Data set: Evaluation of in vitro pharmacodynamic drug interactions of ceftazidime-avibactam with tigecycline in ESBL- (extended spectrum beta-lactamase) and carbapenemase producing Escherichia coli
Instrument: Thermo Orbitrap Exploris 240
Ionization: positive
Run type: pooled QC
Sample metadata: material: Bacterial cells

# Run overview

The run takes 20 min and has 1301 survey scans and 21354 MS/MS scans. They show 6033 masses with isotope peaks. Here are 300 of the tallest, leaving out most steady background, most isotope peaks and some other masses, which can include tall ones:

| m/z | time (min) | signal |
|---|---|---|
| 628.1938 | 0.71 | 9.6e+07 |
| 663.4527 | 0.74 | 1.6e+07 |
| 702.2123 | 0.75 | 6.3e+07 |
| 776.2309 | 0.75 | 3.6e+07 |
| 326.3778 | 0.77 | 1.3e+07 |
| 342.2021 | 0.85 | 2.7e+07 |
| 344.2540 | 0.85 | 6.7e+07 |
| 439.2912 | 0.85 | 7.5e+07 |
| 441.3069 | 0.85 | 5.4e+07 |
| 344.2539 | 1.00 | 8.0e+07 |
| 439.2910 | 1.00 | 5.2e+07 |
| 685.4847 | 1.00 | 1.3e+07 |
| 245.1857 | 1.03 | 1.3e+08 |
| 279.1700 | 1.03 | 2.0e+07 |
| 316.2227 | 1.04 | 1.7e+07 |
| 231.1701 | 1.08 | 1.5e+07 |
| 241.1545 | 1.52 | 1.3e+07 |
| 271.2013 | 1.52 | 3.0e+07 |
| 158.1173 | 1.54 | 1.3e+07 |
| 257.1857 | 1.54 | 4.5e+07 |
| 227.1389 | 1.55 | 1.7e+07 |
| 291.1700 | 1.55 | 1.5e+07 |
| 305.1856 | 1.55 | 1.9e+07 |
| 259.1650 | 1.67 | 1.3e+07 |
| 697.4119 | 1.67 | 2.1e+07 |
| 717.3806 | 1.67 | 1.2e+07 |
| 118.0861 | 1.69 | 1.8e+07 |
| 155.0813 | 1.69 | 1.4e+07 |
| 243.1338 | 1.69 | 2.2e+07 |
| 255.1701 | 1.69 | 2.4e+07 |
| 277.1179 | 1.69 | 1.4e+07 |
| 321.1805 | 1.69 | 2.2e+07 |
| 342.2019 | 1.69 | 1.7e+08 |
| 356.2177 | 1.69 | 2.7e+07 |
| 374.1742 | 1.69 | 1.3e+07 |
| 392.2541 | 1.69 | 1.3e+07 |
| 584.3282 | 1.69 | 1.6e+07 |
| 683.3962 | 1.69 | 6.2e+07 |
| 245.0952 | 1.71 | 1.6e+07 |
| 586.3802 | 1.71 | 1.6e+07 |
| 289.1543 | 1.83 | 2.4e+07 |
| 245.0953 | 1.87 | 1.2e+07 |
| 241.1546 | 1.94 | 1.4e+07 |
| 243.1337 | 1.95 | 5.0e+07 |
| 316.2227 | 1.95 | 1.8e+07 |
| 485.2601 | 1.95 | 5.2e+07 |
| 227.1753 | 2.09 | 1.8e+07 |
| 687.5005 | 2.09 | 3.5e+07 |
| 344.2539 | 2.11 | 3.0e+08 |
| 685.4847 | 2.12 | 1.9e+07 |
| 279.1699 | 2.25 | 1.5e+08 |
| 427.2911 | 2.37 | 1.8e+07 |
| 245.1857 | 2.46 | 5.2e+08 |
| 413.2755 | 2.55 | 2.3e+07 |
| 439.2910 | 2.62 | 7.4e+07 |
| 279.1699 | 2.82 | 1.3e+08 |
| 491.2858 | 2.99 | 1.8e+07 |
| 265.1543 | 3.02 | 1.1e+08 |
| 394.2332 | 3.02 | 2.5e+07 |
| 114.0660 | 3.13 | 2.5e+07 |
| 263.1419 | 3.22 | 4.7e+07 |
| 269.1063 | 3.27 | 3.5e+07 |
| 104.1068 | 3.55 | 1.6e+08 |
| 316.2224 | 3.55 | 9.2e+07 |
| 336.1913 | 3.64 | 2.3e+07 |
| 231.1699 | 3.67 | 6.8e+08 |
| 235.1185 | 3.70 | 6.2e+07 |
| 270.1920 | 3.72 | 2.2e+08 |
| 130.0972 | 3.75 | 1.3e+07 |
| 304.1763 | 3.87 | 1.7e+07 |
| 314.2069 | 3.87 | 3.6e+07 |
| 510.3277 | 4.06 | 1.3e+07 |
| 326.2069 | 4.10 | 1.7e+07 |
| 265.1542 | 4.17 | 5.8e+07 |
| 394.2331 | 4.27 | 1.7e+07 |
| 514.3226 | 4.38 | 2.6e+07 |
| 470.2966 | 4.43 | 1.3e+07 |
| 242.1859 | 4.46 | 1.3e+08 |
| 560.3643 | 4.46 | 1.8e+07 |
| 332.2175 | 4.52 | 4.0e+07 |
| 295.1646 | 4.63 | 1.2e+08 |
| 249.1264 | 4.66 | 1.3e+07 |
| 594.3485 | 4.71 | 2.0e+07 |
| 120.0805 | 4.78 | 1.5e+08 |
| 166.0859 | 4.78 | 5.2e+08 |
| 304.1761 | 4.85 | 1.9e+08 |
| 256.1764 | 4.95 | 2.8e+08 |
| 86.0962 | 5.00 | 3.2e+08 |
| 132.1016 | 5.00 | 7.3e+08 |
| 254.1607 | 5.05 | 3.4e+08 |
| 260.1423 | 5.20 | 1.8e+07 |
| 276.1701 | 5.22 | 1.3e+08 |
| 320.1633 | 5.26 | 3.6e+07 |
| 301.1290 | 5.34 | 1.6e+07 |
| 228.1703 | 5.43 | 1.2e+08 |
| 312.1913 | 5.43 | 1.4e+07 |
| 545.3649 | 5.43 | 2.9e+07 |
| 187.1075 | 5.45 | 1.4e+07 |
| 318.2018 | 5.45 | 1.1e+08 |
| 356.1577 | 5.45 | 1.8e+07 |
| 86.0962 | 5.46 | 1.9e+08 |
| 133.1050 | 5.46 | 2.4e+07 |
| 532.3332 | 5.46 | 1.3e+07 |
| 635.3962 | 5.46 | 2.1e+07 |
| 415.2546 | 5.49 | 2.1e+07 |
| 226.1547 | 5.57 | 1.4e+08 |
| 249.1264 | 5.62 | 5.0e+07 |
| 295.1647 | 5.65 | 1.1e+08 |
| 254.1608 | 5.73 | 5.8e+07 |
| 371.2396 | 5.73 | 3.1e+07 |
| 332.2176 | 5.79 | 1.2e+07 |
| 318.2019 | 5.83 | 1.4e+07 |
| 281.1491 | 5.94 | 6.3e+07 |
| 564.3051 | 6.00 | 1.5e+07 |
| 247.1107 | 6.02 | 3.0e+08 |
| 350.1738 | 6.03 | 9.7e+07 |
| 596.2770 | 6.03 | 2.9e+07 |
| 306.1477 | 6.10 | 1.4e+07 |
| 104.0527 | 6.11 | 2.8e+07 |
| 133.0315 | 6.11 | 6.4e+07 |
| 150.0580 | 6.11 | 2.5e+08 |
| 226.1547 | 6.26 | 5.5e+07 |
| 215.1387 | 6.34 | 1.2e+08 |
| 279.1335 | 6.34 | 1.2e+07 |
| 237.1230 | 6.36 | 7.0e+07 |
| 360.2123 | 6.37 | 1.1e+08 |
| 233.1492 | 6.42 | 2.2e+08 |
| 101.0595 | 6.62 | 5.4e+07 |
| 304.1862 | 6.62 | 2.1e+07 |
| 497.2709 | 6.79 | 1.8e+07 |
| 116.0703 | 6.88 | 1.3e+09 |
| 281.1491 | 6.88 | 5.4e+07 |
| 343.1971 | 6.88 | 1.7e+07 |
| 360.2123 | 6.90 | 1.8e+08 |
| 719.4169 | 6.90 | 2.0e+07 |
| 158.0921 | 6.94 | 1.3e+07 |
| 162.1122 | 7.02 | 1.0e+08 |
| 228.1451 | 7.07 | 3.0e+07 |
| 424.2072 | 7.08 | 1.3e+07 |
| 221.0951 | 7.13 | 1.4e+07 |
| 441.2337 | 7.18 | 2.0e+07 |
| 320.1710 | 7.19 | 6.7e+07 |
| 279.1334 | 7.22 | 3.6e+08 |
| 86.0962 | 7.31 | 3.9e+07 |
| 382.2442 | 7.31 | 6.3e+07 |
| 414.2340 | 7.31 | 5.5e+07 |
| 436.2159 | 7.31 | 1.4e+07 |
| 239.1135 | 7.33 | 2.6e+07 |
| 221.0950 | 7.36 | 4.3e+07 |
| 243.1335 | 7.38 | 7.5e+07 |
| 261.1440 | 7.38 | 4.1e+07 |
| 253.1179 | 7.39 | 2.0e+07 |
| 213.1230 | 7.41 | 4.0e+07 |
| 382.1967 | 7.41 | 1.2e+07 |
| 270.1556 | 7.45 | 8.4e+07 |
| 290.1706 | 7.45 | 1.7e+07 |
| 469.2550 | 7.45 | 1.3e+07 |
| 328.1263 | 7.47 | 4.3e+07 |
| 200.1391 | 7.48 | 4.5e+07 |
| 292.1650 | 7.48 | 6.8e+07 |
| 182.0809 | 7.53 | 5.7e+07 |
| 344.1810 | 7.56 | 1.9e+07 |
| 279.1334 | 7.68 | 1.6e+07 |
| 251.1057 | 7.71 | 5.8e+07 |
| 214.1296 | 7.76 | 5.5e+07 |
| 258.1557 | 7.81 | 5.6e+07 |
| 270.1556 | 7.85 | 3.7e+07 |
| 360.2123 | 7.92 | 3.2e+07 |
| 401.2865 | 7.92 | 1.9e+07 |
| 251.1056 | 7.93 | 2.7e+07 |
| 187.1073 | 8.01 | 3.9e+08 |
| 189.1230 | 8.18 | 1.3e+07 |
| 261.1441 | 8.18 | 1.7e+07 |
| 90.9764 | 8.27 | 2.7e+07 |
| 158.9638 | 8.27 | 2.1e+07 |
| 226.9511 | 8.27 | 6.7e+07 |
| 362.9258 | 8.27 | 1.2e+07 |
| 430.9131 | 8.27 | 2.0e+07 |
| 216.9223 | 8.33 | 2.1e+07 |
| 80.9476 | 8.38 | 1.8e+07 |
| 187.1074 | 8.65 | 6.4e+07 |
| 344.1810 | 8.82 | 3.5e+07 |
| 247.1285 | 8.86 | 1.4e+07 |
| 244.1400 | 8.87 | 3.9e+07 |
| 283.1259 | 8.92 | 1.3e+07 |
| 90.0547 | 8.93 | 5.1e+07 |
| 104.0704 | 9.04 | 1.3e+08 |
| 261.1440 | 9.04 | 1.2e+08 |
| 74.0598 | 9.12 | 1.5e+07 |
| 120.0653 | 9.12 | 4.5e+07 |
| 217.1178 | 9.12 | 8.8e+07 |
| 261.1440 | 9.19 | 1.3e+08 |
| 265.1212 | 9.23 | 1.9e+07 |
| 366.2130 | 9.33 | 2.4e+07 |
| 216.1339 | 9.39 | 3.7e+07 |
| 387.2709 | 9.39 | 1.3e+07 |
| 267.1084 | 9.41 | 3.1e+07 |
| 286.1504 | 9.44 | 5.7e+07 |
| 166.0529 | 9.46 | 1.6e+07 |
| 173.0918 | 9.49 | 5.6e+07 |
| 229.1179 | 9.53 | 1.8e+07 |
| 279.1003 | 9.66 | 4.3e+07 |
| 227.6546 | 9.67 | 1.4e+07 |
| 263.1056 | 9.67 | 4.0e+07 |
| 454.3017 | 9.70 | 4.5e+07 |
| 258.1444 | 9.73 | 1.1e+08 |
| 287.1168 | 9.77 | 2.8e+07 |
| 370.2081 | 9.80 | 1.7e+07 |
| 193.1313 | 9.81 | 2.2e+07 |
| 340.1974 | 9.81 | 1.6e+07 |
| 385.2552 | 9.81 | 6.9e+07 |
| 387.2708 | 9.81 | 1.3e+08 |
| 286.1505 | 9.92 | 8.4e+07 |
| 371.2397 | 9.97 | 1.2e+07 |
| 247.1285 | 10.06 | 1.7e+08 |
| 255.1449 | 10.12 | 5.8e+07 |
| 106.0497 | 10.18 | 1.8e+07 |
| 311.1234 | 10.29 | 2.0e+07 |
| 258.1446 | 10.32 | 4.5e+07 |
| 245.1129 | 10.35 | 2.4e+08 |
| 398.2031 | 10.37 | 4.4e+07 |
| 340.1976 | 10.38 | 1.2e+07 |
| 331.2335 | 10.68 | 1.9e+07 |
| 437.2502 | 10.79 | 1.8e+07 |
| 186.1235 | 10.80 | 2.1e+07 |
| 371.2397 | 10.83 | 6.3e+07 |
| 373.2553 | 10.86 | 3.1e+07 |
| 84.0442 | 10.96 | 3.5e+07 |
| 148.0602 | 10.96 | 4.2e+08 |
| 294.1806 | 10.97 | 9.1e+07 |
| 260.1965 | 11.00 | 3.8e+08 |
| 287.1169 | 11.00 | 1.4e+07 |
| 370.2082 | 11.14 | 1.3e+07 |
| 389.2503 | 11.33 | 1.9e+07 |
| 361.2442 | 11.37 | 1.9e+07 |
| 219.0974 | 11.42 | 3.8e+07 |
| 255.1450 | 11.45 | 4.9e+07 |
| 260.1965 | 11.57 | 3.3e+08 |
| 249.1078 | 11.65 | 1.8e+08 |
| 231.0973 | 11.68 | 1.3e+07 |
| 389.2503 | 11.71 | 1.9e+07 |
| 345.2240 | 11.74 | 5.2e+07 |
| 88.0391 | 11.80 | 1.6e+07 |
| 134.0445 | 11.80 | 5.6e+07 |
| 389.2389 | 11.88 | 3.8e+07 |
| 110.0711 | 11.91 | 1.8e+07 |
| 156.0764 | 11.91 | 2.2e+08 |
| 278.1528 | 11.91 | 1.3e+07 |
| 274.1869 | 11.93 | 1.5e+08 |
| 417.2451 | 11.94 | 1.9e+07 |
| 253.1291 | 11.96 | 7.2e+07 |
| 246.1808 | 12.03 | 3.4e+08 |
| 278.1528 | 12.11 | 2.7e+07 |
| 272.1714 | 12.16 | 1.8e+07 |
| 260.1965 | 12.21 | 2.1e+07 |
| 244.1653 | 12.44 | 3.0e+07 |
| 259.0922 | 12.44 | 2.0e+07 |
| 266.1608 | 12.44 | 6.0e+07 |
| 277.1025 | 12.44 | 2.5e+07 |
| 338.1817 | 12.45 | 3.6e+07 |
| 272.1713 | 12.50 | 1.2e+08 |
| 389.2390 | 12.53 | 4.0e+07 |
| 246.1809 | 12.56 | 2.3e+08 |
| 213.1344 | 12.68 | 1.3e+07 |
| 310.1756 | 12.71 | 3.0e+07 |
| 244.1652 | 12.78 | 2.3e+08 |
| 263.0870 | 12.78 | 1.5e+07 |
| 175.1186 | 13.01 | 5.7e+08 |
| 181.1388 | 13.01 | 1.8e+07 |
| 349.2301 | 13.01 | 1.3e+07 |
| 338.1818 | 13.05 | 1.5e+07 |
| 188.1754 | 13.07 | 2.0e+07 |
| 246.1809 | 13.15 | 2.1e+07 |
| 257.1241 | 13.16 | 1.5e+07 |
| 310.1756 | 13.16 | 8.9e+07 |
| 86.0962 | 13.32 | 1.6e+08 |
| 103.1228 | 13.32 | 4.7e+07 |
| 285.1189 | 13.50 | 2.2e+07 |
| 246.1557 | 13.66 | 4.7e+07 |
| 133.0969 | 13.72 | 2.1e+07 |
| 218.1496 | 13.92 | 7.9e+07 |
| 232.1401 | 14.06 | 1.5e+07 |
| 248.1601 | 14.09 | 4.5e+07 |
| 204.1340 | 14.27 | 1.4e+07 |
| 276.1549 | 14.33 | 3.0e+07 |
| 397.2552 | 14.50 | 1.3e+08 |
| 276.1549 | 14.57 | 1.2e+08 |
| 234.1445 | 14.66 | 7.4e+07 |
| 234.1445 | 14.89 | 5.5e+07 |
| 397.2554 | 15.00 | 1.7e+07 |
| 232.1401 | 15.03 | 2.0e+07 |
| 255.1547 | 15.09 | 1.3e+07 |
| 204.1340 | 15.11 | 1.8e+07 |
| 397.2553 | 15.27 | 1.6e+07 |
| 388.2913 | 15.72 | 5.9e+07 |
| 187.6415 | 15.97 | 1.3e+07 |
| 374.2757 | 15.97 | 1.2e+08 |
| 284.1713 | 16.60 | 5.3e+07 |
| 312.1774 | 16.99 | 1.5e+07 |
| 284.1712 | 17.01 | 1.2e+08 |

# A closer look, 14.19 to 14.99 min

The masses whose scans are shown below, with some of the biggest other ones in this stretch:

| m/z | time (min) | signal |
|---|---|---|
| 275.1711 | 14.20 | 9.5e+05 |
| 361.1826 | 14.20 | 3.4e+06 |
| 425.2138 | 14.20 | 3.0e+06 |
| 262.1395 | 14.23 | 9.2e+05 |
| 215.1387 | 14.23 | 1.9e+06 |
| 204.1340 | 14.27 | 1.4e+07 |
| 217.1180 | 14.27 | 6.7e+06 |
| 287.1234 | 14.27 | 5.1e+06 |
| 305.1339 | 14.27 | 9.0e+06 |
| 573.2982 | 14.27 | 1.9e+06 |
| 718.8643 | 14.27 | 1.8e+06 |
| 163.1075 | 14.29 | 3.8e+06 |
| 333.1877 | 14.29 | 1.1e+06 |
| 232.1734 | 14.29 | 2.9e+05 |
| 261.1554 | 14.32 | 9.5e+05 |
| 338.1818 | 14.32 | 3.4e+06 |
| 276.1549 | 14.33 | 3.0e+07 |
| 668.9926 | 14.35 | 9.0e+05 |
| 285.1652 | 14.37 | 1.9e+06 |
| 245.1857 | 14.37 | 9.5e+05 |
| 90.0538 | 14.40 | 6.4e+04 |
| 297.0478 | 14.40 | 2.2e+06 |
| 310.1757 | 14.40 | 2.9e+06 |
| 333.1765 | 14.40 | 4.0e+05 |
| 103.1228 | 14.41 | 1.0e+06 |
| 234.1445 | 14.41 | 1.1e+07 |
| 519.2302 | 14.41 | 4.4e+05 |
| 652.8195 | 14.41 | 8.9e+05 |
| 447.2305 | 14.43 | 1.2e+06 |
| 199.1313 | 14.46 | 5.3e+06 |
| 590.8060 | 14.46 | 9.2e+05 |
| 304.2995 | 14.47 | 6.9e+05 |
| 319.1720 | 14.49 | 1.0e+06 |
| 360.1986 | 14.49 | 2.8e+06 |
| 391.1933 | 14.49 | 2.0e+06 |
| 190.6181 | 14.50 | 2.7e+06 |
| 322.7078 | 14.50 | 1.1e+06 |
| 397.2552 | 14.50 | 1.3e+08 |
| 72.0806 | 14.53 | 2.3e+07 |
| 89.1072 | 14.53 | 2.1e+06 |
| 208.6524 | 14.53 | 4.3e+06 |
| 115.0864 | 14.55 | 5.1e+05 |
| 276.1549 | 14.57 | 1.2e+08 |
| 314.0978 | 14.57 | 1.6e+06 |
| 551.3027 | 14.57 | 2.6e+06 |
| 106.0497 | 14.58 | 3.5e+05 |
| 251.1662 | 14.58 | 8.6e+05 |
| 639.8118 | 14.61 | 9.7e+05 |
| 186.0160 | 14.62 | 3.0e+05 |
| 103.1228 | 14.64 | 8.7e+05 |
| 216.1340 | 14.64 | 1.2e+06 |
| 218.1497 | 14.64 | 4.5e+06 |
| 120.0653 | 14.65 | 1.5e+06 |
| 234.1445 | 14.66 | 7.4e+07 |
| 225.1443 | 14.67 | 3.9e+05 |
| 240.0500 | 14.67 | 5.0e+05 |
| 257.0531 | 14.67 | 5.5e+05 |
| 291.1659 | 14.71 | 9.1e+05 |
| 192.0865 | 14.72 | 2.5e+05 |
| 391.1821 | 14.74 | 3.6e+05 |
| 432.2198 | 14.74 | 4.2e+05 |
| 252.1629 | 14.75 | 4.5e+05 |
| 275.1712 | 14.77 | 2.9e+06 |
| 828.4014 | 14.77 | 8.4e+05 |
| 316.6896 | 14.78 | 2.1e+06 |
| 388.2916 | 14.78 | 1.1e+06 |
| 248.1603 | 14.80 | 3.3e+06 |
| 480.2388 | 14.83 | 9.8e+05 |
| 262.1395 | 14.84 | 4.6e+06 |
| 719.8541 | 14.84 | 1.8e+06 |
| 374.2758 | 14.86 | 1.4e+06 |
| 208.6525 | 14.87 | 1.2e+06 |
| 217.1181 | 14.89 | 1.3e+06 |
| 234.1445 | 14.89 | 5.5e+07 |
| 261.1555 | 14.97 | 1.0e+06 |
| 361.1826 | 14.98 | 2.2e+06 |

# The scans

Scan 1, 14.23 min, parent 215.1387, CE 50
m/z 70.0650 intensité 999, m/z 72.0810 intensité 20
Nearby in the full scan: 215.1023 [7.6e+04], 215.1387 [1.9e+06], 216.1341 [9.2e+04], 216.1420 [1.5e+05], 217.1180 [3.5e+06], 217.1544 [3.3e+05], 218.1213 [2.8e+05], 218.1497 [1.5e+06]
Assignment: [M+H]+ of C10H18N2O3; probably H-Pro-Val-OH, CC(C)C(NC(=O)C1CCCN1)C(=O)O or a near isomer. Confidence 0.78. Likely class: Carboxylic acids and derivatives.
Annotated peaks: 70.0650 C4H8N+

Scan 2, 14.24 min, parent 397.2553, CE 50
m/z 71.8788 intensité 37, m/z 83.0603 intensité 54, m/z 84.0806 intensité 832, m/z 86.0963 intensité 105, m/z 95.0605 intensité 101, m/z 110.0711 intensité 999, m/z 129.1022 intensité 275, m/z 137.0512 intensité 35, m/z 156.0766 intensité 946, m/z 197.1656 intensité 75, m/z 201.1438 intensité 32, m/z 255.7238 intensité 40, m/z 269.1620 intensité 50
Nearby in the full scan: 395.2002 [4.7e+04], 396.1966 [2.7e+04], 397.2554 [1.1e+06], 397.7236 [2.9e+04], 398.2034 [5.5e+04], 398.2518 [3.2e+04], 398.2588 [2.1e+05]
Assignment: Tentatively CC(C)CC(NC(=O)C(Cc1cnc[nH]1)NC(=O)C(N)CCCCN)C(=O)O or a related isomer (C18H32N6O4, [M+H]+). Confidence 0.52. Likely class: Polypeptides.
Annotated peaks: 156.0766 C6H10N3O2+; 129.1022 C6H13N2O+; 110.0711 C5H8N3+; 95.0605 C5H7N2+; 86.0963 C5H12N+; 84.0806 C5H10N+; 83.0603 C4H7N2+

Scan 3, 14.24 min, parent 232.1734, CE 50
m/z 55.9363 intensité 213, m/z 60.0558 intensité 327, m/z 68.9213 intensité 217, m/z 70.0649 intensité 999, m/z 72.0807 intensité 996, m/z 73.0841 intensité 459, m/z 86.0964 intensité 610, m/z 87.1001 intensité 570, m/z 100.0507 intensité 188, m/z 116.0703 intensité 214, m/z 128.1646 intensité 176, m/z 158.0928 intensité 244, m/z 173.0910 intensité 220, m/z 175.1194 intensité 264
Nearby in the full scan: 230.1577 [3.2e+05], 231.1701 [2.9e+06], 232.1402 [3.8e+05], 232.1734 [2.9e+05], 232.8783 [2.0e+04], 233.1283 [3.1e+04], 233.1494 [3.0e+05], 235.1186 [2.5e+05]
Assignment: Tentatively ValylIsoleucine, CCC(C)C(NC(=O)C(N)C(C)C)C(=O)O or a related isomer (C11H22N2O3, [M+H]+). Confidence 0.51. Likely class: Carboxylic acids and derivatives. The selected precursor is its M+1 isotope peak. The spectrum may be mixed.

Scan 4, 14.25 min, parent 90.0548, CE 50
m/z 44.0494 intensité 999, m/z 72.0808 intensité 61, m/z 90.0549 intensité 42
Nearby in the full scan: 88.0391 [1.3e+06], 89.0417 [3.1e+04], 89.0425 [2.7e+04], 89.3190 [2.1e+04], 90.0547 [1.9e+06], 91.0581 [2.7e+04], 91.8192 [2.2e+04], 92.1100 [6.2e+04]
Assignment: C3H8NO2+; most likely C3H7NO2 as [M+H]+. No structure assigned. Confidence 0.76.
Annotated peaks: 90.0549 C3H8NO2+ precursor; 44.0494 C2H6N+ (CH2O2 lost)

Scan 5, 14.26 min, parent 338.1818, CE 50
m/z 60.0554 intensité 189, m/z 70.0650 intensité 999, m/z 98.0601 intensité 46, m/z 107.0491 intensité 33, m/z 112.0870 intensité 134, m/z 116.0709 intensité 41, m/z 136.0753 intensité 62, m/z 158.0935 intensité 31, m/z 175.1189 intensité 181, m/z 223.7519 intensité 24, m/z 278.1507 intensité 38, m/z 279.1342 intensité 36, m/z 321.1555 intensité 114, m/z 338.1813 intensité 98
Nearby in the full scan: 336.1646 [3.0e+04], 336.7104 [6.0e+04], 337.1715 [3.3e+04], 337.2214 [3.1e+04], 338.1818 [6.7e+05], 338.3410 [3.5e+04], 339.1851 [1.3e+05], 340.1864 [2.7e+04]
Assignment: Tentatively Arginyltyrosine, N=C(N)NCCCC(N)C(=O)NC(Cc1ccc(O)cc1)C(=O)O or a related isomer (C15H23N5O4, [M+H]+). Confidence 0.51.
Annotated peaks: 338.1813 C15H24N5O4+ precursor; 321.1555 C15H21N4O4+ (NH3 lost); 175.1189 C6H15N4O2+; 136.0753 C8H10NO+; 116.0709 C5H10NO2+; 112.0870 C5H10N3+; 98.0601 C5H8NO+; 70.0650 C4H8N+
Candidates for C15H23N5O4 [M+H]+, with the chance of each: 0.13 Arginyltyrosine, N=C(N)NCCCC(N)C(=O)NC(Cc1ccc(O)cc1)C(=O)O; 0.10 Kyotorphin, N=C(N)NCCCC(NC(=O)C(N)Cc1ccc(O)cc1)C(=O)O; 0.77 not listed

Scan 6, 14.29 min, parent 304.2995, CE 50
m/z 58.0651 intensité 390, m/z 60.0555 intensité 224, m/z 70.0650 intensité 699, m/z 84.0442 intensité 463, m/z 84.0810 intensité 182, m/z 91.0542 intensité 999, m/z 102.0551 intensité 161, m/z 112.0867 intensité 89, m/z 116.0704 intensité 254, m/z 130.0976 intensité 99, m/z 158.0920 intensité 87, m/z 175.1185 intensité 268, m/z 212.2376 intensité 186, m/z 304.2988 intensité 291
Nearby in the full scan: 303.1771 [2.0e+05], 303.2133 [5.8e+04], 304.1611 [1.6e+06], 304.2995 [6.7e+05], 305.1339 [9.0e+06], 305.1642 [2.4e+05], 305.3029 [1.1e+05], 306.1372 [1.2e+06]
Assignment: Tentatively Benzododecinium, CCCCCCCCCCCC[N+](C)(C)Cc1ccccc1 or a related isomer (C21H38N, [M]+). Confidence 0.59. The spectrum may be mixed.
Annotated peaks: 304.2988 C21H38N+ precursor; 212.2376 C14H30N+ (C7H8 lost); 91.0542 C7H7+; 84.0810 C5H10N+; 70.0650 C4H8N+; 58.0651 C3H8N+

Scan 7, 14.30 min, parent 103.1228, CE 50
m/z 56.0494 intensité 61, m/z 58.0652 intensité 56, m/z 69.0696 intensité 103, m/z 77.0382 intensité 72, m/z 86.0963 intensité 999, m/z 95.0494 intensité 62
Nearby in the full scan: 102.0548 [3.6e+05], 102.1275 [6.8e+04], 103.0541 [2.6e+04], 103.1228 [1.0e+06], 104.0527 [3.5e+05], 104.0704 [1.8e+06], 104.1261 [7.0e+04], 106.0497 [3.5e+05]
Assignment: Likely Cadaverine, NCCCCCN (C5H14N2, [M+H]+). Confidence 0.86. Likely class: Organonitrogen compounds.
Annotated peaks: 86.0963 C5H12N+ (NH3 lost); 58.0652 C3H8N+ (C2H7N lost); 56.0494 C3H6N+
Candidates for C5H14N2 [M+H]+, with the chance of each: 0.86 Cadaverine, NCCCCCN; 0.14 not listed

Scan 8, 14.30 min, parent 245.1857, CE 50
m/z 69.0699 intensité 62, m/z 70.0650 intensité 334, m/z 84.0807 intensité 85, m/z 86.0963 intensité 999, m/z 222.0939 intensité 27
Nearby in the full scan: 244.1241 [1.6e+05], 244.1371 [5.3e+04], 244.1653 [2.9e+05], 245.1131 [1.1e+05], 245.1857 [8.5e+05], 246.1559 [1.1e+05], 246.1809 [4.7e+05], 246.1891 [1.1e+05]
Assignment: Tentatively H-Leu-Ile-OH, CCC(C)C(NC(=O)C(N)CC(C)C)C(=O)O or a related isomer (C12H24N2O3, [M+H]+). Confidence 0.57. Likely class: Carboxylic acids and derivatives.
Annotated peaks: 86.0963 C5H12N+; 84.0807 C5H10N+; 70.0650 C4H8N+; 69.0699 C5H9+

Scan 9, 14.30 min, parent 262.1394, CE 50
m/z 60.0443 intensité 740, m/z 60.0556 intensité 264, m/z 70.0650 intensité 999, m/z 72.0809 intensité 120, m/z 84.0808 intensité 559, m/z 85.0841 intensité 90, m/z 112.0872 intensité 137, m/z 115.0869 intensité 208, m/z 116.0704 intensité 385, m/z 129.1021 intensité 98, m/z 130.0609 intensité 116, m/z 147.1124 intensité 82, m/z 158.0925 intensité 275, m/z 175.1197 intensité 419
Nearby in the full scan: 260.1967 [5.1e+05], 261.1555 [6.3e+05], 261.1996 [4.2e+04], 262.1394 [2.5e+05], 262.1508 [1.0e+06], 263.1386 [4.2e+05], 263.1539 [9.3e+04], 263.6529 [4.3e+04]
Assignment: C10H20N3O5+; most likely C10H19N3O5 as [M+H]+. No structure assigned. Confidence 0.80. Likely class: Carboxylic acids and derivatives. The spectrum may be mixed.
Annotated peaks: 158.0925 C6H12N3O2+; 147.1124 C6H15N2O2+; 130.0609 C4H8N3O2+; 129.1021 C6H13N2O+; 116.0704 C5H10NO2+; 115.0869 C5H11N2O+; 112.0872 C5H10N3+; 84.0808 C5H10N+; 72.0809 C4H10N+; 70.0650 C4H8N+; 60.0443 C2H6NO+

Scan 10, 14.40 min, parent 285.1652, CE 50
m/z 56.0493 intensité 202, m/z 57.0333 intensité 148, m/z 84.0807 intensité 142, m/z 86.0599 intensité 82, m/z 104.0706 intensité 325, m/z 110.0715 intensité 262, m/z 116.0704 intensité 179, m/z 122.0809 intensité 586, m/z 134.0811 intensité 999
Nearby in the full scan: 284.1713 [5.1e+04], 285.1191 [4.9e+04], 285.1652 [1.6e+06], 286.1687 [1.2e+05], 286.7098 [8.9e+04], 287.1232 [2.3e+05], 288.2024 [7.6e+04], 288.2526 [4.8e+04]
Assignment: C10H25N2O7+; most likely C10H24N2O7 as [M+H]+. No structure assigned. Confidence 0.81.
Annotated peaks: 134.0811 C5H12NO3+; 122.0809 C4H12NO3+; 116.0704 C5H10NO2+; 104.0706 C4H10NO2+; 86.0599 C4H8NO+; 84.0807 C5H10N+; 57.0333 C3H5O+; 56.0493 C3H6N+
Candidates for C10H24N2O7 [M+H]+, with the chance of each: 0.13 OCC(CO)(CO)NCOCNC(CO)(CO)CO (in silico); 0.87 not listed

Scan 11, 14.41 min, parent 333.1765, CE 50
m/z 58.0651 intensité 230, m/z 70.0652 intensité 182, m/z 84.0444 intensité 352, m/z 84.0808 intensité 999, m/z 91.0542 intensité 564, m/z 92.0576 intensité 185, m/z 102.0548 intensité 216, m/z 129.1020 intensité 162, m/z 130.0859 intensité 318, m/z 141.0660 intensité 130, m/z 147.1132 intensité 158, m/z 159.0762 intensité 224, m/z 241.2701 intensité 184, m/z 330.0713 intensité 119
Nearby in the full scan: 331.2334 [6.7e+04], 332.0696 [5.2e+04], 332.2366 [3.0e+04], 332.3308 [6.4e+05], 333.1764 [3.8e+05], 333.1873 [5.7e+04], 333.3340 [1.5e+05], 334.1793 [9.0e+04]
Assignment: C13H25N4O6+; most likely C13H24N4O6 as [M+H]+. No structure assigned. Confidence 0.98. Likely class: Polypeptides.
Annotated peaks: 159.0762 C6H11N2O3+; 147.1132 C6H15N2O2+; 141.0660 C6H9N2O2+; 130.0859 C6H12NO2+; 129.1020 C6H13N2O+; 102.0548 C4H8NO2+; 91.0542 C7H7+; 84.0808 C5H10N+; 84.0444 C4H6NO+; 70.0652 C4H8N+; 58.0651 C3H8N+

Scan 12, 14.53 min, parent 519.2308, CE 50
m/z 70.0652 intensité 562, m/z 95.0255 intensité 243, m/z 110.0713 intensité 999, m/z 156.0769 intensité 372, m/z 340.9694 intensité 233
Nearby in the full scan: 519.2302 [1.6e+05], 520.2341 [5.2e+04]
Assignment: C22H31N8O7+; most likely C22H30N8O7 as [M+H]+. No structure assigned. Confidence 0.92. Likely class: Carboxylic acids and derivatives. This scan alone may not settle the call.
Annotated peaks: 156.0769 C6H10N3O2+; 110.0713 C5H8N3+; 70.0652 C4H8N+
Candidates for C22H30N8O7 [M+H]+, with the chance of each: 0.07 NC(Cc1cnc[nH]1)C(=O)NC(CCC(=O)O)C(=O)N1CCCC1C(=O)NC(Cc1cnc[nH]1)C(=O)O (in silico); 0.04 NC(CCC(=O)O)C(=O)NC(Cc1cnc[nH]1)C(=O)N1CCCC1C(=O)NC(Cc1cnc[nH]1)C(=O)O (in silico); 0.03 NC(CCC(=O)NC(Cc1cnc[nH]1)C(=O)N1CCCC1C(=O)NC(Cc1cnc[nH]1)C(=O)O)C(=O)O (in silico); 0.86 not listed

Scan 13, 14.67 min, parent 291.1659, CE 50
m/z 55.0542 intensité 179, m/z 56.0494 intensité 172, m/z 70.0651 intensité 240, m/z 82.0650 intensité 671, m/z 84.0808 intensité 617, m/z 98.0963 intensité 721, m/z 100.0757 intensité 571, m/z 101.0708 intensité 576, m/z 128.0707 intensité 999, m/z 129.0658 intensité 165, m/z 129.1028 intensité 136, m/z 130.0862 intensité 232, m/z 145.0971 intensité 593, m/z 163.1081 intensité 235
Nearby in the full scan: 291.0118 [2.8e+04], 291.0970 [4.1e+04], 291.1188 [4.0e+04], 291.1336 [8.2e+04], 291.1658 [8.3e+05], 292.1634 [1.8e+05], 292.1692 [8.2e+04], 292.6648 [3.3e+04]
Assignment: C11H23N4O5+; most likely C11H22N4O5 as [M+H]+. No structure assigned. Confidence 0.80. Likely class: Carboxylic acids and derivatives.
Annotated peaks: 163.1081 C6H15N2O3+; 145.0971 C6H13N2O2+; 130.0862 C6H12NO2+; 129.1028 C6H13N2O+; 129.0658 C5H9N2O2+; 128.0707 C6H10NO2+; 101.0708 C4H9N2O+; 100.0757 C5H10NO+; 98.0963 C6H12N+; 84.0808 C5H10N+; 82.0650 C5H8N+; 70.0651 C4H8N+; 56.0494 C3H6N+; 55.0542 C4H7+

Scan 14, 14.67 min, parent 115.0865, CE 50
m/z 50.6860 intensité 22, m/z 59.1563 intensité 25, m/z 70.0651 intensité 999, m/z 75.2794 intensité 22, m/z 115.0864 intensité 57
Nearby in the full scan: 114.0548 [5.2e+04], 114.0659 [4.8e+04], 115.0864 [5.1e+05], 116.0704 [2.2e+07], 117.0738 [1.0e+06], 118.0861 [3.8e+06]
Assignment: The ion is C5H11N2O+. Confidence 0.98. Likely class: Carboxylic acids and derivatives. This scan alone may not settle the call.
Annotated peaks: 115.0864 C5H11N2O+ precursor; 70.0651 C4H8N+ (CH3NO lost)

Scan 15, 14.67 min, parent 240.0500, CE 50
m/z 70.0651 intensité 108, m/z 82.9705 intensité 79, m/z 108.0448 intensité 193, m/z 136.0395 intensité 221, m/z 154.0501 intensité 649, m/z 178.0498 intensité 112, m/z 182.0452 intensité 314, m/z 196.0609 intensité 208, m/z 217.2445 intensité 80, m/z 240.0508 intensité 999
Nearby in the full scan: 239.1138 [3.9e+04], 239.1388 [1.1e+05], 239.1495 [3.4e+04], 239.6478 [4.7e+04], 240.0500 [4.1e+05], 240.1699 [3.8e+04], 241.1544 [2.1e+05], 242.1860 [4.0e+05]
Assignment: C10H10NO6+; most likely C10H9NO6 as [M+H]+. No structure assigned. Confidence 0.75.
Annotated peaks: 240.0508 C10H10NO6+ precursor; 196.0609 C9H10NO4+ (CO2 lost); 182.0452 C8H8NO4+ (C2H2O2 lost); 178.0498 C9H8NO3+ (CH2O3 lost); 154.0501 C7H8NO3+ (C3H2O3 lost); 136.0395 C7H6NO2+; 108.0448 C6H6NO+

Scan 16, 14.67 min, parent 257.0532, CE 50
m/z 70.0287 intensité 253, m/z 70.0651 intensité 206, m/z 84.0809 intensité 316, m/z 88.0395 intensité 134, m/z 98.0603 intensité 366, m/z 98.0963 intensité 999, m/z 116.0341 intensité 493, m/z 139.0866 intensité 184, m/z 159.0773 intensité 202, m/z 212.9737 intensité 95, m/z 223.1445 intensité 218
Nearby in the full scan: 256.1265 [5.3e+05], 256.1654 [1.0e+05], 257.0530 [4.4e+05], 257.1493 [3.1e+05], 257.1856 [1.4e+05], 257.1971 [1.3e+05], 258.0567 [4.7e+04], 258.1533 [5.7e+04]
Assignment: Formula candidates: C6H14N2O7P+ 0.12. Losses from the precursor: C2H8NO4P to 116.0341. Small ions: 116.0341 C4H6NO3+, 98.0603 C5H8NO+, 88.0395 C3H6NO2+, 70.0651 C4H8N+, 70.0287 C3H4NO+. Often a marker: 70.0651 (proline immonium); isomers are possible. The spectrum may be mixed.

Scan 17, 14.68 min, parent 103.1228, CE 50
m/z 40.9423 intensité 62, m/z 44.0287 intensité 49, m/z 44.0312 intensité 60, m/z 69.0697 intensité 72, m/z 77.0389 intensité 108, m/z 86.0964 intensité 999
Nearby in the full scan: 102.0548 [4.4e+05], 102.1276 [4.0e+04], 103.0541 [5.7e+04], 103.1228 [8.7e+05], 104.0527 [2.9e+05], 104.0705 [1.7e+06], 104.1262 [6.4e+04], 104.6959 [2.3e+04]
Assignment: C5H15N2+; most likely C5H14N2 as [M+H]+. No structure assigned. Confidence 0.85. Likely class: Organonitrogen compounds. This scan alone may not settle the call.
Annotated peaks: 86.0964 C5H12N+ (NH3 lost)
Candidates for C5H14N2 [M+H]+, with the chance of each: 0.33 Cadaverine, NCCCCCN; 0.07 Dimethylaminopropylamine, CN(C)CCCN; 0.06 N-Isopropylethylenediamine, CC(C)NCCN; 0.54 not listed

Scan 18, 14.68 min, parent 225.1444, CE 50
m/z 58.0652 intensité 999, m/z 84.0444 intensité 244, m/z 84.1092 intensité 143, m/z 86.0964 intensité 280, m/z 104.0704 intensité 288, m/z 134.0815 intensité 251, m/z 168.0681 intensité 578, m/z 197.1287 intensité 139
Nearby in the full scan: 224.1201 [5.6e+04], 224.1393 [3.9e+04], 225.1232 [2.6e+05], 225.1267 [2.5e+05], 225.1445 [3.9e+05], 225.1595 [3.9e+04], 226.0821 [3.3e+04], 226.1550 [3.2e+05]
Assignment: Small ions: 104.0704 C4H10NO2+, 86.0964 C5H12N+, 58.0652 C3H8N+. Often a marker: 86.0964 (leucine or isoleucine immonium); isomers are possible. The spectrum may be mixed.

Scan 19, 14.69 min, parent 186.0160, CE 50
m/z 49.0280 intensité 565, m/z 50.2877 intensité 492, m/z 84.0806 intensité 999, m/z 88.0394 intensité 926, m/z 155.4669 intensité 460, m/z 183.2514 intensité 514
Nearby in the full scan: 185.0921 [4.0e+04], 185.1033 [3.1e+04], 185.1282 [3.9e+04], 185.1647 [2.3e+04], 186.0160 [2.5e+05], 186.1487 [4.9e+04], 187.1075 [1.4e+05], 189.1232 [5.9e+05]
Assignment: C3H9NO6P+; most likely C3H8NO6P as [M+H]+. No structure assigned. Much of the strong signal is not assigned to this ion.

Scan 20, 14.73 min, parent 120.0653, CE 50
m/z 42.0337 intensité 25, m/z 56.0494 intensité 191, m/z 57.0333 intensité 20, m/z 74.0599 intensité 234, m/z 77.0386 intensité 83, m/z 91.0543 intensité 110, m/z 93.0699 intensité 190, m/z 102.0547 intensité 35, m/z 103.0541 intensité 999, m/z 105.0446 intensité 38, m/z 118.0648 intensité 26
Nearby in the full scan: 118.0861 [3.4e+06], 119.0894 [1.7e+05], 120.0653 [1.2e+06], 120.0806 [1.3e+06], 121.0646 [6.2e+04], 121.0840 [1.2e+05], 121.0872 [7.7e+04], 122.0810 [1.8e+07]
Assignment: The ion is C4H10NO3+. The spectrum may be mixed.

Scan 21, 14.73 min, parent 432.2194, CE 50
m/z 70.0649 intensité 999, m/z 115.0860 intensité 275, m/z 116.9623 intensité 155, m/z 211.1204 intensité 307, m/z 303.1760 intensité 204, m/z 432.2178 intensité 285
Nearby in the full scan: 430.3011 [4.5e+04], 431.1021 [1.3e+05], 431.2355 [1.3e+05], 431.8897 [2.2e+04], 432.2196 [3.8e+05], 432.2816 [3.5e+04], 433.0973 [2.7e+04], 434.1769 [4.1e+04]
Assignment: Tentative composition C16H30N7O7+. This ion alone may not settle the call. Confidence 0.89.
Annotated peaks: 432.2178 C16H30N7O7+ precursor; 211.1204 C11H17NO3+•; 115.0860 C5H11N2O+; 70.0649 C4H8N+

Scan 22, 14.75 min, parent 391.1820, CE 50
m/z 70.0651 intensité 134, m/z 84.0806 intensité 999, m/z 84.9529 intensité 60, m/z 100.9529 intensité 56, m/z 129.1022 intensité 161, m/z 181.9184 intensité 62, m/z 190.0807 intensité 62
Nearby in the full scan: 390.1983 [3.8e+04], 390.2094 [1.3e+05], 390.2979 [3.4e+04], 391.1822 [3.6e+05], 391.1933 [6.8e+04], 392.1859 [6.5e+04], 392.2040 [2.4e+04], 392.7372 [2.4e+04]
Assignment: C15H27N4O8+; most likely C15H26N4O8 as [M+H]+. No structure assigned. Confidence 0.97.
Annotated peaks: 129.1022 C6H13N2O+; 84.0806 C5H10N+; 70.0651 C4H8N+
Candidates for C15H26N4O8 [M+H]+, with the chance of each: 0.14 Lys-Asp-Glu, NCCCCC(N)C(=O)NC(CC(=O)O)C(=O)NC(CCC(=O)O)C(=O)O; 0.06 Lys-Glu-Asp, NCCCCC(N)C(=O)NC(CCC(=O)O)C(=O)NC(CC(=O)O)C(=O)O; 0.80 not listed

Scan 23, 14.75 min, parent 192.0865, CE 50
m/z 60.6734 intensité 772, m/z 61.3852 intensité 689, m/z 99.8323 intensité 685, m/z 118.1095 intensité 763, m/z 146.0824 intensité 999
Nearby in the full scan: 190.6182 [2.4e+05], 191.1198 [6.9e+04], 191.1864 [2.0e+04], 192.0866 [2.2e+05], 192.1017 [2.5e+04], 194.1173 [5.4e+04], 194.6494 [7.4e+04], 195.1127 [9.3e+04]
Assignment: The ion is C7H14NO5+. This scan alone may not settle the call. Much of the strong signal is not assigned to this ion.

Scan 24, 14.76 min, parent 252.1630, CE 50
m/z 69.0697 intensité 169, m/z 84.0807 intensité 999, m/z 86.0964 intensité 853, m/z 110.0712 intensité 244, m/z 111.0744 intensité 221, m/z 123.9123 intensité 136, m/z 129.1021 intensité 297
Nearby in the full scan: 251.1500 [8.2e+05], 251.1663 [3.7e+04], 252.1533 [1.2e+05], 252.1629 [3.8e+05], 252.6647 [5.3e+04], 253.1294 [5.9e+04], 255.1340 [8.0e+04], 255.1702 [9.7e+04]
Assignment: Small ions: 86.0964 C5H12N+. Often a marker: 86.0964 (leucine or isoleucine immonium); isomers are possible.

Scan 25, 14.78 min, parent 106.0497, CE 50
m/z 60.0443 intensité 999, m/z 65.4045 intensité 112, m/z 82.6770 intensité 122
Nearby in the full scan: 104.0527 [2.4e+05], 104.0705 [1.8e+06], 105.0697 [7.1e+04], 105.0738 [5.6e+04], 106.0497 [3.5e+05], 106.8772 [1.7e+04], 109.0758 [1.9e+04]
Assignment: Tentatively SERINE, NC(CO)C(=O)O (C3H7NO3, [M+H]+). Confidence 0.70. Likely class: Carboxylic acids and derivatives. This scan alone may not settle the call.
Annotated peaks: 60.0443 C2H6NO+ (CH2O2 lost)
Candidates for C3H7NO3 [M+H]+, with the chance of each: 0.70 SERINE, NC(CO)C(=O)O; 0.30 not listed

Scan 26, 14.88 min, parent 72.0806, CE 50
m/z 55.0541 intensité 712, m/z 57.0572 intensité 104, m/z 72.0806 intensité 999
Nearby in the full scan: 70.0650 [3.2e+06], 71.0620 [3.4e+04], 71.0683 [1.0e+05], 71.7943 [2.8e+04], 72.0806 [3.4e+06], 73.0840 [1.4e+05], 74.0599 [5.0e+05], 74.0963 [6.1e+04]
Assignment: The ion is C4H10N+. May be an in-source fragment. Confidence 1.00.
Annotated peaks: 72.0806 C4H10N+ precursor; 55.0541 C4H7+ (NH3 lost)

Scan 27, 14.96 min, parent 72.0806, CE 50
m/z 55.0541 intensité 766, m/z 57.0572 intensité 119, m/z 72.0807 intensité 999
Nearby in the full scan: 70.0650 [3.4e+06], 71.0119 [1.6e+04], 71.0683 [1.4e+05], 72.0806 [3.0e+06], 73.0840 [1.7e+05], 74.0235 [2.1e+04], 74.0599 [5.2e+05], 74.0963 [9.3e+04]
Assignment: The ion is C4H10N+. May be an in-source fragment. Confidence 1.00.
Annotated peaks: 72.0807 C4H10N+ precursor; 55.0541 C4H7+ (NH3 lost)

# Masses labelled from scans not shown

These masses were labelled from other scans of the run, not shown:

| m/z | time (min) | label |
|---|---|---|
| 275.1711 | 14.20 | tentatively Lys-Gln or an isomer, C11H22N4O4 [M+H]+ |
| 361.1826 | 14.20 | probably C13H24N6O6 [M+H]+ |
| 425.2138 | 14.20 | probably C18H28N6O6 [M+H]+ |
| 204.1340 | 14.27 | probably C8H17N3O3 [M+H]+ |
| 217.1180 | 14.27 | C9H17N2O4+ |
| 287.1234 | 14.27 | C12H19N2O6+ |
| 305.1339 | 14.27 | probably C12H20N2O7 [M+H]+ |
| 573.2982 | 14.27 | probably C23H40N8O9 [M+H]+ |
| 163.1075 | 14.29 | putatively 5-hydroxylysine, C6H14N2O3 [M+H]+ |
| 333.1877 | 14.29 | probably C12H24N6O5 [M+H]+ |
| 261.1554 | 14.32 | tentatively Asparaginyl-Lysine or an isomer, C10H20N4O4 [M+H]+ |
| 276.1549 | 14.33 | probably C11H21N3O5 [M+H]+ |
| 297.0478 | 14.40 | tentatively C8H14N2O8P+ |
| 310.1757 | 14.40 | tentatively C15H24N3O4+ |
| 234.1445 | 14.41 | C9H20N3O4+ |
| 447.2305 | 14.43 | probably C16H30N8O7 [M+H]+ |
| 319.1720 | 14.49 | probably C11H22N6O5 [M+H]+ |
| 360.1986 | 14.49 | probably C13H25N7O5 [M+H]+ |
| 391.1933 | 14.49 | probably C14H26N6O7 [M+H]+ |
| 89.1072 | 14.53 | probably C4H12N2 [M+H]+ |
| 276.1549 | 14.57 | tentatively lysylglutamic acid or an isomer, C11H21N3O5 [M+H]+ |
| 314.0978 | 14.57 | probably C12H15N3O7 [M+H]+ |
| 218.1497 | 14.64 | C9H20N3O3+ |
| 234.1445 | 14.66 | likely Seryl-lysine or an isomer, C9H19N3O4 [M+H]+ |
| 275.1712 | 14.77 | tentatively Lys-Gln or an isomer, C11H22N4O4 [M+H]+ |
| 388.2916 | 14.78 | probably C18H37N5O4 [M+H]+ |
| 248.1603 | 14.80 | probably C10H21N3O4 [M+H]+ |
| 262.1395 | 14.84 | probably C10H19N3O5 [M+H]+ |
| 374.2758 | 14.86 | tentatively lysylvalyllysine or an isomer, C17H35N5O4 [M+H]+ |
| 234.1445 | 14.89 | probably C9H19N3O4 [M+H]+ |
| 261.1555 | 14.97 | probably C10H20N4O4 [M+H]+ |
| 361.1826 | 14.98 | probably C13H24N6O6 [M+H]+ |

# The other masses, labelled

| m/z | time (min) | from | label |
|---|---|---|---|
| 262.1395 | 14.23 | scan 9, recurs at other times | probably C10H19N3O5 [M+H]+ (the spectrum may be mixed) (perhaps background, or a peak's tail) |
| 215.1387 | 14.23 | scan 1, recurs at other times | likely H-Pro-Val-OH or an isomer, C10H18N2O3 [M+H]+ (perhaps background, or a peak's tail) |
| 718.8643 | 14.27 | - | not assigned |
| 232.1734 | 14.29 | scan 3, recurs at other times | perhaps an isotope peak of C11H23N2O3+ (perhaps background, or a peak's tail) |
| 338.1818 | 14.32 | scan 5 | tentatively Arginyltyrosine or an isomer, C15H23N5O4 [M+H]+ |
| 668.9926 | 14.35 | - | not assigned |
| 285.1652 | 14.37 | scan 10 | probably C10H24N2O7 [M+H]+ |
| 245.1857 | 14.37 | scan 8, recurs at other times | tentatively H-Leu-Ile-OH or an isomer, C12H24N2O3 [M+H]+ (perhaps background, or a peak's tail) |
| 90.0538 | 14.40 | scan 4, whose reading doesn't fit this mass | not assigned |
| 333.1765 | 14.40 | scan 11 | probably C13H24N4O6 [M+H]+ |
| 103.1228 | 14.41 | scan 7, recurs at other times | likely Cadaverine, C5H14N2 [M+H]+ (perhaps background, or a peak's tail) |
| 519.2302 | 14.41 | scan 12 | probably C22H30N8O7 [M+H]+ |
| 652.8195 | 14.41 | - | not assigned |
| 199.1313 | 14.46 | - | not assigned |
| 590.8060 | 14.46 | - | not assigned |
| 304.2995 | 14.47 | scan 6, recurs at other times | tentatively Benzododecinium or an isomer, C21H38N [M]+ (the spectrum may be mixed), usually a lab contaminant (perhaps background, or a peak's tail) |
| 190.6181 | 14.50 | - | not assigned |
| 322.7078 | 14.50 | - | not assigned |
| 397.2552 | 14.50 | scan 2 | tentatively CC(C)CC(NC(=O)C(Cc1cnc[nH]1)NC(=O)C(N)CCCCN)C(=O)O or an isomer, C18H32N6O4 [M+H]+ |
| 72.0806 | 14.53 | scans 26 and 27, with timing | probably [M+H-NH3]+ of the molecule that gives 89.1072 (C4H12N2) |
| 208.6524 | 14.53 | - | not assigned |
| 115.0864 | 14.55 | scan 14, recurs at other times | probably C5H11N2O+ (perhaps background, or a peak's tail) |
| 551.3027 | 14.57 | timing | probably [2M+H]+ of the molecule that gives 276.1549 (tentatively lysylglutamic acid or an isomer) |
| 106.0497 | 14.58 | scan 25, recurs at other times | tentatively SERINE, C3H7NO3 [M+H]+ (perhaps background, or a peak's tail) |
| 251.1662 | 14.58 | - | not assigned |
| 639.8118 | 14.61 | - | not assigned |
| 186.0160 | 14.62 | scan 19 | probably C3H8NO6P [M+H]+ (the spectrum may be mixed) |
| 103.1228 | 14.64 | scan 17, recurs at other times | probably C5H14N2 [M+H]+ (perhaps background, or a peak's tail) |
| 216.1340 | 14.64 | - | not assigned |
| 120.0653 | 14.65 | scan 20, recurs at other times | probably C4H10NO3+ (the spectrum may be mixed) (perhaps background, or a peak's tail) |
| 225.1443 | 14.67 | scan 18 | not assigned |
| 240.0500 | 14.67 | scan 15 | probably C10H9NO6 [M+H]+ |
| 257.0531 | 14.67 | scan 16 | not assigned |
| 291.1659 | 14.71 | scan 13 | probably C11H22N4O5 [M+H]+ |
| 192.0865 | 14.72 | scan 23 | probably C7H14NO5+ (the spectrum may be mixed) |
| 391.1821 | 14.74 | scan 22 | probably C15H26N4O8 [M+H]+ |
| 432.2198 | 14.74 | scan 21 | tentatively C16H30N7O7+ |
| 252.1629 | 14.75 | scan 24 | not assigned |
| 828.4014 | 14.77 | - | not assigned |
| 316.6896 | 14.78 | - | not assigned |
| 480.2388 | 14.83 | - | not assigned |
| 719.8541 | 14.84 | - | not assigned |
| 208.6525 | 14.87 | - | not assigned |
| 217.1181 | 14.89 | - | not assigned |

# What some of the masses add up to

- At 14.53 min, 2 masses probably come from one molecule, C4H12N2: 89.1072 [M+H]+ and 72.0806 [M+H-NH3]+.
- At 14.57 min, 2 masses probably come from one molecule, tentatively lysylglutamic acid or an isomer (C11H21N3O5): 276.1549 [M+H]+ and 551.3027 [2M+H]+.